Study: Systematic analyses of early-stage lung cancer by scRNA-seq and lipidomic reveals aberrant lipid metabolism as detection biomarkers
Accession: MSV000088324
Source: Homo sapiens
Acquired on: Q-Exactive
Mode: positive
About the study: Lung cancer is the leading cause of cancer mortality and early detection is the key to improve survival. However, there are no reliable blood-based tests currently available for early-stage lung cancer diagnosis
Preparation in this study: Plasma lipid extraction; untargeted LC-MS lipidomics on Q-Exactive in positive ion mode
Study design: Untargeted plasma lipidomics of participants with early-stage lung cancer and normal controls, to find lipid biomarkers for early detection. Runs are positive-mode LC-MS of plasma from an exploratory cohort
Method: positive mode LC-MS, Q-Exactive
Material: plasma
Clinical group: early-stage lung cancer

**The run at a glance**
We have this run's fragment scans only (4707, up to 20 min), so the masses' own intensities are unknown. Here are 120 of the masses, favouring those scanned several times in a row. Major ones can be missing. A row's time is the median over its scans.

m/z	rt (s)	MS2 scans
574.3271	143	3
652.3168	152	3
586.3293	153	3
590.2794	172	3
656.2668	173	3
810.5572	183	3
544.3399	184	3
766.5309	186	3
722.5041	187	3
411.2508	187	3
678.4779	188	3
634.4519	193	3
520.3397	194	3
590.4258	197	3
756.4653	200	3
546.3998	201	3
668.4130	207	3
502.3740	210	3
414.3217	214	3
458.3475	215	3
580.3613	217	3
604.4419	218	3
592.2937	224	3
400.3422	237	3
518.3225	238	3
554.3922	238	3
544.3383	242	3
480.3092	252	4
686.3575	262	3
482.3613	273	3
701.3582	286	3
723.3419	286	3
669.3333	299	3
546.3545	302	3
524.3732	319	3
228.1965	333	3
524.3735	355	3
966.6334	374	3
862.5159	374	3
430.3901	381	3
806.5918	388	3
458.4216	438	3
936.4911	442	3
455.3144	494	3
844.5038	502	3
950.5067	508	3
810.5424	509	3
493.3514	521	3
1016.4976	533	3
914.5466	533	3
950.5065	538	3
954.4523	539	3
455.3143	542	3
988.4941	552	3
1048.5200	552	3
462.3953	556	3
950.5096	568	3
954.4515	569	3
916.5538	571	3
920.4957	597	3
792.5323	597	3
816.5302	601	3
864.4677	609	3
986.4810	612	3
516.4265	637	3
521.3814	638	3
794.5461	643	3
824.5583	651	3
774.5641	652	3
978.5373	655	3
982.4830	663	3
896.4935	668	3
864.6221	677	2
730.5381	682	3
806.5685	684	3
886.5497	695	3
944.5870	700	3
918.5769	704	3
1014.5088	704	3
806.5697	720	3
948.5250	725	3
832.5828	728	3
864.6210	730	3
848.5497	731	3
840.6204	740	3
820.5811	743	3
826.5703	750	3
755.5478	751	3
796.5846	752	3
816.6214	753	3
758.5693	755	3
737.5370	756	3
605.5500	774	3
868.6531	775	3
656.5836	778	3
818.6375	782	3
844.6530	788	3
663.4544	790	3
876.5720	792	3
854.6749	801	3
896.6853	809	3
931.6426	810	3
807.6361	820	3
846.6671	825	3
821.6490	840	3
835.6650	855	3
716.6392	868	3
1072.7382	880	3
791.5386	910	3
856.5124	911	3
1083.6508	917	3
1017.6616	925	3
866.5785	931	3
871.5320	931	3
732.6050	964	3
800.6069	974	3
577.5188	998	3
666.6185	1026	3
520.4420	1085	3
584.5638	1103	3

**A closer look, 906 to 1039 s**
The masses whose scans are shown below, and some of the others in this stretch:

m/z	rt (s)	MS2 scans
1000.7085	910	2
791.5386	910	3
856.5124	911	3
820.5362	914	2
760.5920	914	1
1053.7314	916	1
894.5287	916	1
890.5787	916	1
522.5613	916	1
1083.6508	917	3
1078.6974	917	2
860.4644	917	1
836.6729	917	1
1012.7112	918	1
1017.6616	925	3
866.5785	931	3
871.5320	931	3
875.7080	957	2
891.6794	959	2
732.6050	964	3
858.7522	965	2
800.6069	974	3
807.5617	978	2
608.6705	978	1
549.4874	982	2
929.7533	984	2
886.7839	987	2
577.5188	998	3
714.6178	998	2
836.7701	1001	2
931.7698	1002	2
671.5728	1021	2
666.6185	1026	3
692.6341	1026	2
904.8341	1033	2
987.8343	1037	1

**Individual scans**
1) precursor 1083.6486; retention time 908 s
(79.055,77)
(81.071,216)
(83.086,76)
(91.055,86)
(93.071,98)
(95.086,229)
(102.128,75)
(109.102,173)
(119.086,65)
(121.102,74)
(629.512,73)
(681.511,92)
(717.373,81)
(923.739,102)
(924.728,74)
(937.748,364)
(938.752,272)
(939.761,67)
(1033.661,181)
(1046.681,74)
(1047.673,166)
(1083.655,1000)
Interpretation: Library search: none. No formula scored well. Precursor loses HCl to 1047.673. By mass alone: 121.102 C9H13+, 119.086 C9H11+, 109.102 C8H13+, 102.128 C6H16N+, 95.086 C7H11+, 93.071 C7H9+, 91.055 C7H7+, 83.086 C6H11+, 81.071 C6H9+, 79.055 C6H7+.

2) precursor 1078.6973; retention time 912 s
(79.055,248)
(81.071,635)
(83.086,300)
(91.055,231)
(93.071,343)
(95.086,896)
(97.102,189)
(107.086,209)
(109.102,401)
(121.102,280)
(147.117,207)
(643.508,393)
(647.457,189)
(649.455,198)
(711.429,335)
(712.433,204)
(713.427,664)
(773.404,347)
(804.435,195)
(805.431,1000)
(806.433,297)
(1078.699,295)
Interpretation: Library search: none. No formula scored well. By mass alone: 121.102 C9H13+, 109.102 C8H13+, 107.086 C8H11+, 97.102 C7H13+, 95.086 C7H11+, 93.071 C7H9+, 91.055 C7H7+, 83.086 C6H11+, 81.071 C6H9+, 79.055 C6H7+.

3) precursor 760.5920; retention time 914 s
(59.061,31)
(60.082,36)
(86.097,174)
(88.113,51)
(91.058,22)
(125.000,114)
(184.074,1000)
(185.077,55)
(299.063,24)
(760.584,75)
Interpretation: Ion C42H83NO8P+, likely [M+H]+ of C42H82NO8P; structure open. Class: Glycerophospholipids.
Annotated peaks: 86.097 = C5H12N+ | 88.113 = C5H14N+ | 125.000 = C2H6O4P+ | 184.074 = C5H15NO4P+ | 760.584 = C42H83NO8P+ precursor

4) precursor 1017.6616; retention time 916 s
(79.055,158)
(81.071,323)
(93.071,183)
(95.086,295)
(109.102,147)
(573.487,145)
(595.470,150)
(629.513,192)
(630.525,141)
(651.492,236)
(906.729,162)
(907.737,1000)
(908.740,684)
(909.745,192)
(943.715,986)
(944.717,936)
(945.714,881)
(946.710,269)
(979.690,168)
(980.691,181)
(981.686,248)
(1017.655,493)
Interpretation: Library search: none. No formula scored well. Precursor loses HCl to 981.686. By mass alone: 109.102 C8H13+, 95.086 C7H11+, 93.071 C7H9+, 81.071 C6H9+, 79.055 C6H7+.

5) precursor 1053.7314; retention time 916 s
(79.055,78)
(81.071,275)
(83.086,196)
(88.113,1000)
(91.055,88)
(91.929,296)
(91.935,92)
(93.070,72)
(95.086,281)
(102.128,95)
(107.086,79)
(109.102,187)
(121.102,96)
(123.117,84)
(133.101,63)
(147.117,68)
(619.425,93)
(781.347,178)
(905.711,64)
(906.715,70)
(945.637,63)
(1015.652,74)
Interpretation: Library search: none. No formula scored well. By mass alone: 123.117 C9H15+, 121.102 C9H13+, 109.102 C8H13+, 107.086 C8H11+, 102.128 C6H16N+, 95.086 C7H11+, 93.070 C7H9+, 91.055 C7H7+, 88.113 C5H14N+, 83.086 C6H11+, 81.071 C6H9+, 79.055 C6H7+.

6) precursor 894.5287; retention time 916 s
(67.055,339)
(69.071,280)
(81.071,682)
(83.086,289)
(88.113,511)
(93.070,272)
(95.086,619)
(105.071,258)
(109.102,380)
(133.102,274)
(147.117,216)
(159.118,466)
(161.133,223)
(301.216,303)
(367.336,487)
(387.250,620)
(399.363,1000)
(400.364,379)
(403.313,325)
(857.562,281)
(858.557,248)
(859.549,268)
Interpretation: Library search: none. No formula scored well. Precursor loses HCl to 858.557. By mass alone: 159.118 C12H15+, 133.102 C10H13+, 109.102 C8H13+, 105.071 C8H9+, 95.086 C7H11+, 93.070 C7H9+, 88.113 C5H14N+, 83.086 C6H11+, 81.071 C6H9+, 69.071 C5H9+, 67.055 C5H7+.

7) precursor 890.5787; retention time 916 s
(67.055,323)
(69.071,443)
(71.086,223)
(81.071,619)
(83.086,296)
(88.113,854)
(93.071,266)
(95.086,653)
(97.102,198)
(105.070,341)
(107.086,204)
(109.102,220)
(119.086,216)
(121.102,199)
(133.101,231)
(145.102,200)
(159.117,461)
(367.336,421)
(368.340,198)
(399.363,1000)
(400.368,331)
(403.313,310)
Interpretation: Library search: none. No formula scored well. By mass alone: 145.102 C11H13+, 133.101 C10H13+, 121.102 C9H13+, 119.086 C9H11+, 109.102 C8H13+, 107.086 C8H11+, 105.070 C8H9+, 97.102 C7H13+, 95.086 C7H11+, 93.071 C7H9+, 88.113 C5H14N+, 83.086 C6H11+, 81.071 C6H9+, 71.086 C5H11+, 69.071 C5H9+, 67.055 C5H7+.

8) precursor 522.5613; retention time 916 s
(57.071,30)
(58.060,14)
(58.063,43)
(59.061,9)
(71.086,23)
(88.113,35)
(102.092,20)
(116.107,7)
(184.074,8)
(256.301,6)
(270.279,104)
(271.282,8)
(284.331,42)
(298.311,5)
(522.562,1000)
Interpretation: Ion C35H72NO+, likely [M+H]+ of C35H71NO; structure open.
Annotated peaks: 57.071 = C4H9+ | 71.086 = C5H11+ | 88.113 = C5H14N+ | 102.092 = C5H12NO+ | 116.107 = C6H14NO+ | 256.301 = C17H38N+ | 270.279 = C17H36NO+ | 284.331 = C19H42N+ | 298.311 = C19H40NO+ | 522.562 = C35H72NO+ precursor
Candidates for C35H71NO [M+H]+, with the chance of each: 18% CCCCCCCCCCCCCCCCCCN(C)C(=O)CCCCCCCCCCCCCCC (in silico) | 3% N-octadecylheptadecanamide, CCCCCCCCCCCCCCCCCCNC(=O)CCCCCCCCCCCCCCCC | 79% other

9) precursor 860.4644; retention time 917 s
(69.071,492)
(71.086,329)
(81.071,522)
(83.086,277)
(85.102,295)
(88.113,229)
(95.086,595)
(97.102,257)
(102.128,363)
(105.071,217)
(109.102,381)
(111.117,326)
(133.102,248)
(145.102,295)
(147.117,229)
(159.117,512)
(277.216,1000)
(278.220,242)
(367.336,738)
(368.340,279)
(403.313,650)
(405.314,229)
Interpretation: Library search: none. No formula scored well. By mass alone: 159.117 C12H15+, 147.117 C11H15+, 145.102 C11H13+, 133.102 C10H13+, 111.117 C8H15+, 109.102 C8H13+, 105.071 C8H9+, 102.128 C6H16N+, 97.102 C7H13+, 95.086 C7H11+, 88.113 C5H14N+, 85.102 C6H13+, 83.086 C6H11+, 81.071 C6H9+, 71.086 C5H11+, 69.071 C5H9+.

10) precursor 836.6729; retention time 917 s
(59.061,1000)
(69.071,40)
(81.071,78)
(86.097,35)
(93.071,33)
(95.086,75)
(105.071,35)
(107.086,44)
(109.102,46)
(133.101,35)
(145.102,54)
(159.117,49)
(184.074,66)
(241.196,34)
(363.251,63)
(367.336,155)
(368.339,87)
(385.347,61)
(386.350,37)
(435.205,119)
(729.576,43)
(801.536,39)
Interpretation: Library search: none. No formula scored well. By mass alone: 145.102 C11H13+, 95.086 C7H11+, 81.071 C6H9+, 59.061 C2H7N2+.

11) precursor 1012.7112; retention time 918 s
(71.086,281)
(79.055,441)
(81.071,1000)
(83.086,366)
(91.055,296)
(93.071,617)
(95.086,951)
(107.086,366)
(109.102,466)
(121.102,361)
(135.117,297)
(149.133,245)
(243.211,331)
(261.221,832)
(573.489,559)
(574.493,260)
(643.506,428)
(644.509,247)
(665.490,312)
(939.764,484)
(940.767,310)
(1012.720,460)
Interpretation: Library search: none. No formula scored well. By mass alone: 149.133 C11H17+, 135.117 C10H15+, 121.102 C9H13+, 109.102 C8H13+, 107.086 C8H11+, 95.086 C7H11+, 93.071 C7H9+, 91.055 C7H7+, 83.086 C6H11+, 81.071 C6H9+, 79.055 C6H7+, 71.086 C5H11+.

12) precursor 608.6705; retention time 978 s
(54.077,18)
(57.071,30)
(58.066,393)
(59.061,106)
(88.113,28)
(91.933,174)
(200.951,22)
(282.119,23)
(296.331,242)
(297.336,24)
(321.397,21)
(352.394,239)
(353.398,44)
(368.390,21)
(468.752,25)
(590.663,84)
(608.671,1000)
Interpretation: Ion C41H86NO+, likely [M]+ of C41H86NO; structure open.
Annotated peaks: 57.071 = C4H9+ | 58.066 = C3H8N+ | 88.113 = C5H14N+ | 296.331 = C20H42N+ | 352.394 = C24H50N+ | 368.390 = C24H50NO+ | 590.663 = C41H84N+ | 608.671 = C41H86NO+ precursor
Candidates for C41H86NO [M]+, with the chance of each: 12% CCCCCCCCCCCCCCCCCCCCCC[N+](C)(O)CCCCCCCCCCCCCCCCCC (in silico) | 5% CCCCCCCCCCCCCCCCCC[N+](C)(CCCC)CC(O)CCCCCCCCCCCCCCCC (in silico) | 83% other

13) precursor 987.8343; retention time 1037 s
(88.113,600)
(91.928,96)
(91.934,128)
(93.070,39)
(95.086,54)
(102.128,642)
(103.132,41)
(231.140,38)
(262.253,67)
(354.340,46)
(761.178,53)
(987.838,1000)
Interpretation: The ion is C63H112NaO6+. Another ion of the same compound would help confirm this. Much of the strong signal is not assigned to this ion.

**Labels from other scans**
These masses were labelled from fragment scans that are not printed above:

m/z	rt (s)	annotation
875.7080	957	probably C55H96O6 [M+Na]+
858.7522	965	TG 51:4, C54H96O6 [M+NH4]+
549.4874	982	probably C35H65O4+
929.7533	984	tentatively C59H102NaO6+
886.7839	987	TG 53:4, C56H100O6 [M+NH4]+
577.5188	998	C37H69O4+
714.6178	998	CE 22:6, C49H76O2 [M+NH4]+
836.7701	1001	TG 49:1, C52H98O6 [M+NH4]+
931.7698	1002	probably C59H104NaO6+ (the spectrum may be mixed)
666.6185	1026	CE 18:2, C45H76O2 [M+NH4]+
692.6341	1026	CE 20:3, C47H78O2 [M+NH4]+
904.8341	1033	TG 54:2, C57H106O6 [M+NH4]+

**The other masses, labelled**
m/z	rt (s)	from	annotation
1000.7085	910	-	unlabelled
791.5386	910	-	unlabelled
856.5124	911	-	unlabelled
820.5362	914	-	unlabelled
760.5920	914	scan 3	probably C42H82NO8P [M+H]+
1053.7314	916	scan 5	unlabelled
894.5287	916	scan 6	unlabelled
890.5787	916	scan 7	unlabelled
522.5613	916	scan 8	probably C35H71NO [M+H]+
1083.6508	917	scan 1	unlabelled
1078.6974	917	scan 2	unlabelled
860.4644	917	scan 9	unlabelled
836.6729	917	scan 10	unlabelled
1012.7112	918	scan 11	unlabelled
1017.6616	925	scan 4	unlabelled
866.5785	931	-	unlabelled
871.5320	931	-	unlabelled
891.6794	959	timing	probably [M+K]+ of the molecule that gives 875.7080 (C55H96O6)
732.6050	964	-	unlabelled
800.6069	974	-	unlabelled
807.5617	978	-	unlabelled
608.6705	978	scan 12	probably C41H86NO [M]+
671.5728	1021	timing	probably [M+Na]+ of the molecule that gives 666.6185 (CE 18:2)
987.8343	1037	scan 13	probably C63H112NaO6+ (the spectrum may be mixed)

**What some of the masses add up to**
- At 957 s, 2 masses probably come from one molecule, C55H96O6: 875.7080 [M+Na]+ and 891.6794 [M+K]+.
- At 1026 s, 2 masses probably come from one molecule, CE 18:2 (C45H76O2): 666.6185 [M+NH4]+ and 671.5728 [M+Na]+.